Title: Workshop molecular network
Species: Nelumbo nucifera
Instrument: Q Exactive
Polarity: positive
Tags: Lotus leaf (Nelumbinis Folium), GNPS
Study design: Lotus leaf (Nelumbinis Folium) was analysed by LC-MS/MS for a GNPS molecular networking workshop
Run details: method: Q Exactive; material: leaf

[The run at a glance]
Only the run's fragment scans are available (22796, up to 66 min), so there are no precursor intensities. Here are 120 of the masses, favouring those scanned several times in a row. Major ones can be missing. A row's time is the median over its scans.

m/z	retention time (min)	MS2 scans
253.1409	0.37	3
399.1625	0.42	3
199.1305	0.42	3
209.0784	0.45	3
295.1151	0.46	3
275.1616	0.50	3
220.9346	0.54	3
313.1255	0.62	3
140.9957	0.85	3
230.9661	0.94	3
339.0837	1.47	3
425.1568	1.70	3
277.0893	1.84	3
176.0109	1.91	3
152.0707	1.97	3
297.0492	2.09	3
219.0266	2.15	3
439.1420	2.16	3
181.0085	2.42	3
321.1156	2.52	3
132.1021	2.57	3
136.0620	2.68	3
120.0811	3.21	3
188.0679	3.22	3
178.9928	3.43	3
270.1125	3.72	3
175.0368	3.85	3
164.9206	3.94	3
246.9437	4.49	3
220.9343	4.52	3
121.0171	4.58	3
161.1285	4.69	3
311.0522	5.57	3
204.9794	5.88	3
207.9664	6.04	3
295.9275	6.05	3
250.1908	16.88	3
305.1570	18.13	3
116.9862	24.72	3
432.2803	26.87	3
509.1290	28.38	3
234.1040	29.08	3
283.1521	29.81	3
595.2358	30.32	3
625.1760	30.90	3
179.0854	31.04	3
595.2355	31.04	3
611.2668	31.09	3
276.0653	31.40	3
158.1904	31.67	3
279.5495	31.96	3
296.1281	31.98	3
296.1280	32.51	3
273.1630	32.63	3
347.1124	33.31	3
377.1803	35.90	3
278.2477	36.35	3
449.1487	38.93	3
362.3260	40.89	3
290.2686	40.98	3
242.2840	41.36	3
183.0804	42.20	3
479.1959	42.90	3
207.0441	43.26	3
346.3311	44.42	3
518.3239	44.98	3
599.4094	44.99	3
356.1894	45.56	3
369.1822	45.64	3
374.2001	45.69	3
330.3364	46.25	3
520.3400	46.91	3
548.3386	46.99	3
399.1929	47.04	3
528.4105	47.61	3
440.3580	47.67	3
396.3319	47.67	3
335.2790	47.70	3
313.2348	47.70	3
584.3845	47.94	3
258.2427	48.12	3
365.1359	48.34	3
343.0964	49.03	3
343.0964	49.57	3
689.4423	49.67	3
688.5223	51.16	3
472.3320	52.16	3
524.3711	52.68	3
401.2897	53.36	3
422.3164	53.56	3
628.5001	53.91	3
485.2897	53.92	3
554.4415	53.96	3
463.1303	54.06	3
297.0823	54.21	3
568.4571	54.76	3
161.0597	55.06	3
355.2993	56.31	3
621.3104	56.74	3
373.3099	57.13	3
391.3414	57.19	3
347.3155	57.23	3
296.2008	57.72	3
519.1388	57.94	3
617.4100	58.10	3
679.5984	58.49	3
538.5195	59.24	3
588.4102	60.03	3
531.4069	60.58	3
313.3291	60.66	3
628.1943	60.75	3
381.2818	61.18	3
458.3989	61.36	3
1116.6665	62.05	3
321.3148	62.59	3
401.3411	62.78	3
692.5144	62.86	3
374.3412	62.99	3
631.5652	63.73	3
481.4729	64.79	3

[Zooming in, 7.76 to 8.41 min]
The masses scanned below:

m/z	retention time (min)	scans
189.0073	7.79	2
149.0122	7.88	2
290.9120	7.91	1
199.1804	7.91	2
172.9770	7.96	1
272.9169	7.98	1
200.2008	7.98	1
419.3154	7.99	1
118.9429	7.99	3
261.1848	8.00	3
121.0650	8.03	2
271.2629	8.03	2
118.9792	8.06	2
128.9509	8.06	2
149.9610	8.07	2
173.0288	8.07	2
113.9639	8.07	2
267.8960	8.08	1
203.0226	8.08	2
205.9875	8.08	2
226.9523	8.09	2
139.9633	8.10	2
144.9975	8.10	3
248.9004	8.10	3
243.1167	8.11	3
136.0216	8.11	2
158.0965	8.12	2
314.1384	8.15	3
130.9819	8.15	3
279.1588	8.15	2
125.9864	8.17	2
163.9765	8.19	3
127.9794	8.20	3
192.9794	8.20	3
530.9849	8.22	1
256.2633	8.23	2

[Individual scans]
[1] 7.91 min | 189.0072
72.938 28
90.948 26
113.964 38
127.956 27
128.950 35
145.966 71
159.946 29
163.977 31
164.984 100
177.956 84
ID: Reads as inorganic or metal-containing ion. Estimated probability 0.80.

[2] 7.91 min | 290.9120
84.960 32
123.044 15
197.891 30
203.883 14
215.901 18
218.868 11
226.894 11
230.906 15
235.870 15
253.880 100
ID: Reads as inorganic or metal-containing ion. Estimated probability 0.80.

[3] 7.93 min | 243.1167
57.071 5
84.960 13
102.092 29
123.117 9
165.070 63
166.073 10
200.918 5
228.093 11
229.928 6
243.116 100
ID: Tentatively Triphenylmethanol, OC(c1ccccc1)(c1ccccc1)c1ccccc1 (C19H16O, [M+H-H2O]+). Estimated probability 0.56.
Ranked candidates: Triphenylmethanol, OC(c1ccccc1)(c1ccccc1)c1ccccc1 as [M+H-H2O]+ 56%; 9-phenyl-9H-fluorene, c1ccc(C2c3ccccc3-c3ccccc32)cc1 as [M+H]+ 3%; other 41%
Peaks: 165.070 = C13H9+ loss of C6H6; 228.093 = C18H12+•; 243.116 = C19H15+ precursor

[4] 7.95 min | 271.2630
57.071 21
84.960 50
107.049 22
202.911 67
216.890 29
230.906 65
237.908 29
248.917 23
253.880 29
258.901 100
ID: Ion C17H35O2+, likely [M+H]+ of C17H34O2; structure open. Much of the strong signal is not assigned to this ion.

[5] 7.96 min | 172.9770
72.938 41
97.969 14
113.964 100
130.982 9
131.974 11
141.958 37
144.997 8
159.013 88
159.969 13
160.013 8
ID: Reads as inorganic or metal-containing ion. Estimated probability 0.80.

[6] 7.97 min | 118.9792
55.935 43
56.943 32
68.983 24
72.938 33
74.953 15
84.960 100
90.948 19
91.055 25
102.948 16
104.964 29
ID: Reads as inorganic or metal-containing ion. Estimated probability 0.80.

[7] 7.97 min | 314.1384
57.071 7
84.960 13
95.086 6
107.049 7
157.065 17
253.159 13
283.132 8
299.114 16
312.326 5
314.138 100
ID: Ion formula probably C18H20NO4+.

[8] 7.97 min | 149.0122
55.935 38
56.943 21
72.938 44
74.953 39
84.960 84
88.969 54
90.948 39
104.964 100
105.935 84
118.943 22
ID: Reads as inorganic or metal-containing ion. Estimated probability 0.80.

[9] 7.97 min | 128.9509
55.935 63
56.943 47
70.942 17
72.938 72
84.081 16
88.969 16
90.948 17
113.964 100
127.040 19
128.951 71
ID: Reads as inorganic or metal-containing ion. Estimated probability 0.80.

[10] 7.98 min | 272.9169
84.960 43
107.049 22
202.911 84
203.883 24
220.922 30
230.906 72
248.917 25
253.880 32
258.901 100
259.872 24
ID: Reads as inorganic or metal-containing ion. Estimated probability 0.80.

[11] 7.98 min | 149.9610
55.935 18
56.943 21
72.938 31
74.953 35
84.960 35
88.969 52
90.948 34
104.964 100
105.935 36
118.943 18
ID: Reads as inorganic or metal-containing ion. Estimated probability 0.80.

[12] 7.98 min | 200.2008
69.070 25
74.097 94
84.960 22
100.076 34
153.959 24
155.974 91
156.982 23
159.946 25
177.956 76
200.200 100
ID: Composition C12H26NO+; not identified further.

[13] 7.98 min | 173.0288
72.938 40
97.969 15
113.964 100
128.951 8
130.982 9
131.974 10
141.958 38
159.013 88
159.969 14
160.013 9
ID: Reads as inorganic or metal-containing ion. Estimated probability 0.80.

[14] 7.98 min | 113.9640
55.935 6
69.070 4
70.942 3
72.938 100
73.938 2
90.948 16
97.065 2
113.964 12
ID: Likely iron adduct ion: FeC2H4NO+. Estimated probability 0.97.

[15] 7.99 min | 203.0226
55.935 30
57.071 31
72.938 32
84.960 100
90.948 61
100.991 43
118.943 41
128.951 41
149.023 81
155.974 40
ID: Reads as inorganic or metal-containing ion. Estimated probability 0.80.

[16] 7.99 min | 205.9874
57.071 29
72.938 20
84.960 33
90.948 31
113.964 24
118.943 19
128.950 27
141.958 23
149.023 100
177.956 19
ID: Mass differences fit C2H4 to 177.956.

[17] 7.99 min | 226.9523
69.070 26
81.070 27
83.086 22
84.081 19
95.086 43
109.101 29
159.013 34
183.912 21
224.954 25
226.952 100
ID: No confident match or formula.

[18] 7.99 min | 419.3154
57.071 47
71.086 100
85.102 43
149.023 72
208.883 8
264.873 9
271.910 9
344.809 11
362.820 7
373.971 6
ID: Tentatively Diisononyl phthalate, CC(C)CCCCCCOC(=O)c1ccccc1C(=O)OCCCCCCC(C)C or a related isomer (C26H42O4, [M+H]+). Estimated probability 0.54. Class: Benzene and substituted derivatives. This scan alone may not settle the call.
Peaks: 57.071 = C4H9+; 71.086 = C5H11+; 85.102 = C6H13+; 149.023 = C8H5O3+

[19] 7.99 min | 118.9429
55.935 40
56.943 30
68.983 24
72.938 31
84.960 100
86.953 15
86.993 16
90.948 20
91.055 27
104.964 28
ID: Reads as inorganic or metal-containing ion. Estimated probability 0.80.

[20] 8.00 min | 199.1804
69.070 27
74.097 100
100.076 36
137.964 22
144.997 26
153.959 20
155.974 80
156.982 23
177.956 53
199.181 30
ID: Ion formula probably C11H23N2O+.

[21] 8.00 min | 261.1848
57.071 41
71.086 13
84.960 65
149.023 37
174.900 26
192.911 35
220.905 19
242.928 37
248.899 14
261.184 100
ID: No annotation.

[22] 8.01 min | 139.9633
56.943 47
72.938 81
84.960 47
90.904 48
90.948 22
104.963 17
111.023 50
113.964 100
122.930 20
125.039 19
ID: Reads as inorganic or metal-containing ion. Estimated probability 0.80.

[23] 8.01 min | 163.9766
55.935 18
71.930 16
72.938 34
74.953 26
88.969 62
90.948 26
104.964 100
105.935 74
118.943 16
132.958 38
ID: Reads as inorganic or metal-containing ion. Estimated probability 0.80.

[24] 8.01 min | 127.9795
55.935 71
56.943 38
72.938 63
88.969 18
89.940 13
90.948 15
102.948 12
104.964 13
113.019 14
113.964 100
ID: Likely iron adduct ion: FeC3H6NO+. Estimated probability 0.97.

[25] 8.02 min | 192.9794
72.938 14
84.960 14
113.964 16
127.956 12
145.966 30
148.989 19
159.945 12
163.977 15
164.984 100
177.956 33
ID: Reads as inorganic or metal-containing ion. Estimated probability 0.80.

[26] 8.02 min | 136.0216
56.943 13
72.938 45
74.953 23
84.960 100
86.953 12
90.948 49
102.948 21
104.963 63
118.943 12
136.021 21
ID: Reads as inorganic or metal-containing ion. Estimated probability 0.80.

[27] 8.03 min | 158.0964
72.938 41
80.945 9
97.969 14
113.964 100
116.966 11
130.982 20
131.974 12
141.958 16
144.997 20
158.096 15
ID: Reads as inorganic or metal-containing ion. Estimated probability 0.80.

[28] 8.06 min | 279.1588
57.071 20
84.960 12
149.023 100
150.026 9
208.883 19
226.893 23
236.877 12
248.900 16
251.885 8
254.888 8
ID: Composition C16H23O4+; not identified further. Estimated probability 1.00. Class: Benzene and substituted derivatives.
Ranked candidates for C16H22O4 [M+H]+: Octyl hydrogen phthalate, CCCCCCCCOC(=O)c1ccccc1C(=O)O 10%; Diisobutyl phthalate, CC(C)COC(=O)c1ccccc1C(=O)OCC(C)C 7%; MEHP, CCCCC(CC)COC(=O)c1ccccc1C(=O)O 5%; Dibutyl phthalate, CCCCOC(=O)c1ccccc1C(=O)OCCCC 4%; other 74%
Peaks: 57.071 = C4H9+; 149.023 = C8H5O3+

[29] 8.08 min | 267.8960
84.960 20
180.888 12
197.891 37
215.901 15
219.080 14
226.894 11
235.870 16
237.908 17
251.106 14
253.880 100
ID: Reads as inorganic or metal-containing ion. Estimated probability 0.80.

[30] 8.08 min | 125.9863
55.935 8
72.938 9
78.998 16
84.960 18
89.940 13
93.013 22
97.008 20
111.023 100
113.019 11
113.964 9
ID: Likely calcium adduct ion: CaC3H4NO2+. Estimated probability 0.60.

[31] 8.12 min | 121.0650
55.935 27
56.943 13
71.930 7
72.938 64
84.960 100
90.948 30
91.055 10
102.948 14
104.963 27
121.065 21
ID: Ion formula probably C8H9O+. This spectrum alone may not be enough to confirm it. Much of the strong signal is not assigned to this ion.

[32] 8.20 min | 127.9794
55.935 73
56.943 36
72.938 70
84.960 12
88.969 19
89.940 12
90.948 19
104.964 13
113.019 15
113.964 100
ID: Likely iron adduct ion: FeC3H6NO+. Estimated probability 0.97.

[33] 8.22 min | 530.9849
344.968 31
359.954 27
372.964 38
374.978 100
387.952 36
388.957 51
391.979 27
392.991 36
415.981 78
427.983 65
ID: Reads as inorganic or metal-containing ion. Estimated probability 0.80.

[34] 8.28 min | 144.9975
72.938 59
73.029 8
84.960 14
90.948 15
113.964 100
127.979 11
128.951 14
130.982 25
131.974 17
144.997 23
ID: Reads as inorganic or metal-containing ion. Estimated probability 0.80.

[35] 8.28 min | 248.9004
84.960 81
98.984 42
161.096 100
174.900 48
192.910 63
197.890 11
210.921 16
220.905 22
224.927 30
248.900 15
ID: Reads as inorganic or metal-containing ion. Estimated probability 0.80.

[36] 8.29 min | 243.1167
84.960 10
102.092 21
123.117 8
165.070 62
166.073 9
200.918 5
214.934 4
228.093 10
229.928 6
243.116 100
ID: Tentatively Triphenylmethanol, OC(c1ccccc1)(c1ccccc1)c1ccccc1 (C19H16O, [M+H-H2O]+). Estimated probability 0.56.
Ranked candidates: Triphenylmethanol, OC(c1ccccc1)(c1ccccc1)c1ccccc1 as [M+H-H2O]+ 56%; 9-phenyl-9H-fluorene, c1ccc(C2c3ccccc3-c3ccccc32)cc1 as [M+H]+ 3%; other 41%
Peaks: 165.070 = C13H9+ loss of C6H6; 228.093 = C18H12+•; 243.116 = C19H15+ precursor

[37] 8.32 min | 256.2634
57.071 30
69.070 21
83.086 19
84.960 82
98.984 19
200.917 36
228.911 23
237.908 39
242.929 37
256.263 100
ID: Ion formula probably C16H34NO+. Much of the strong signal is not assigned to this ion.

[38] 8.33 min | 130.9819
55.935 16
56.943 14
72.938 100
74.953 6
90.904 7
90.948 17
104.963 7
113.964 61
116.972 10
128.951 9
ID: Reads as inorganic or metal-containing ion. Estimated probability 0.80.

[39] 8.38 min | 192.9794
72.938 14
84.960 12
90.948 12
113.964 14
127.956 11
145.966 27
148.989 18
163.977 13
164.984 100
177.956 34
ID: Reads as inorganic or metal-containing ion. Estimated probability 0.80.

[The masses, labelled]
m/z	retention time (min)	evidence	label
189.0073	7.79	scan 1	probably an inorganic or metal-containing ion
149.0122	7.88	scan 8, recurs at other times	probably an inorganic or metal-containing ion (perhaps background, or a peak's tail)
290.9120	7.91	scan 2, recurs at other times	probably an inorganic or metal-containing ion (perhaps background, or a peak's tail)
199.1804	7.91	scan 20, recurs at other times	tentatively C11H23N2O+ (perhaps background, or a peak's tail)
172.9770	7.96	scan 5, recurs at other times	probably an inorganic or metal-containing ion (perhaps background, or a peak's tail)
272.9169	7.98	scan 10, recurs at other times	probably an inorganic or metal-containing ion (perhaps background, or a peak's tail)
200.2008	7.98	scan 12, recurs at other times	probably C12H26NO+ (perhaps background, or a peak's tail)
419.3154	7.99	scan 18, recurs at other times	tentatively Diisononyl phthalate or an isomer, C26H42O4 [M+H]+, usually a lab contaminant (perhaps background, or a peak's tail)
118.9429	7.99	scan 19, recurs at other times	probably an inorganic or metal-containing ion (perhaps background, or a peak's tail)
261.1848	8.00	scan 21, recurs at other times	unassigned (perhaps background, or a peak's tail)
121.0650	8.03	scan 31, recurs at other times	tentatively C8H9O+ (the spectrum may be mixed) (perhaps background, or a peak's tail)
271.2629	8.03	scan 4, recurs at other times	probably C17H34O2 [M+H]+ (the spectrum may be mixed) (perhaps background, or a peak's tail)
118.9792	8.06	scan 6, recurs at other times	probably an inorganic or metal-containing ion (perhaps background, or a peak's tail)
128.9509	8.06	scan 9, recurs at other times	probably an inorganic or metal-containing ion (perhaps background, or a peak's tail)
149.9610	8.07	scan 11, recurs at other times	probably an inorganic or metal-containing ion (perhaps background, or a peak's tail)
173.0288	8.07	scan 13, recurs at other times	probably an inorganic or metal-containing ion (perhaps background, or a peak's tail)
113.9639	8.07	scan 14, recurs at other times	probably an iron adduct ion (perhaps background, or a peak's tail)
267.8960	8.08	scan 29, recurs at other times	probably an inorganic or metal-containing ion (perhaps background, or a peak's tail)
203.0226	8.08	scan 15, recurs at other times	probably an inorganic or metal-containing ion (perhaps background, or a peak's tail)
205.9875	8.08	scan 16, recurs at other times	unassigned (perhaps background, or a peak's tail)
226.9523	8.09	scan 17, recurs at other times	unassigned (perhaps background, or a peak's tail)
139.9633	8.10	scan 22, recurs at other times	probably an inorganic or metal-containing ion (perhaps background, or a peak's tail)
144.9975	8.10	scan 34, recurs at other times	probably an inorganic or metal-containing ion (perhaps background, or a peak's tail)
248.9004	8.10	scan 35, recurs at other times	probably an inorganic or metal-containing ion (perhaps background, or a peak's tail)
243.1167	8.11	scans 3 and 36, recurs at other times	tentatively Triphenylmethanol, C19H16O [M+H-H2O]+ (perhaps background, or a peak's tail)
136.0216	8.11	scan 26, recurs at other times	probably an inorganic or metal-containing ion (perhaps background, or a peak's tail)
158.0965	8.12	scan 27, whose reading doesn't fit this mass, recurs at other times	unassigned (perhaps background, or a peak's tail)
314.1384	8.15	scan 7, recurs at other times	tentatively C18H20NO4+ (perhaps background, or a peak's tail)
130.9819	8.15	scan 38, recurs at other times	probably an inorganic or metal-containing ion (perhaps background, or a peak's tail)
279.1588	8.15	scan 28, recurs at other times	C16H23O4+ (perhaps background, or a peak's tail)
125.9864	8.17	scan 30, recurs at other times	probably a calcium adduct ion (perhaps background, or a peak's tail)
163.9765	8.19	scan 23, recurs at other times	probably an inorganic or metal-containing ion (perhaps background, or a peak's tail)
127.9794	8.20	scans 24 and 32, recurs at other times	probably an iron adduct ion (perhaps background, or a peak's tail)
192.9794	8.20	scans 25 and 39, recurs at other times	probably an inorganic or metal-containing ion (perhaps background, or a peak's tail)
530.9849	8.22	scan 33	probably an inorganic or metal-containing ion
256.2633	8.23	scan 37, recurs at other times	tentatively C16H34NO+ (the spectrum may be mixed) (perhaps background, or a peak's tail)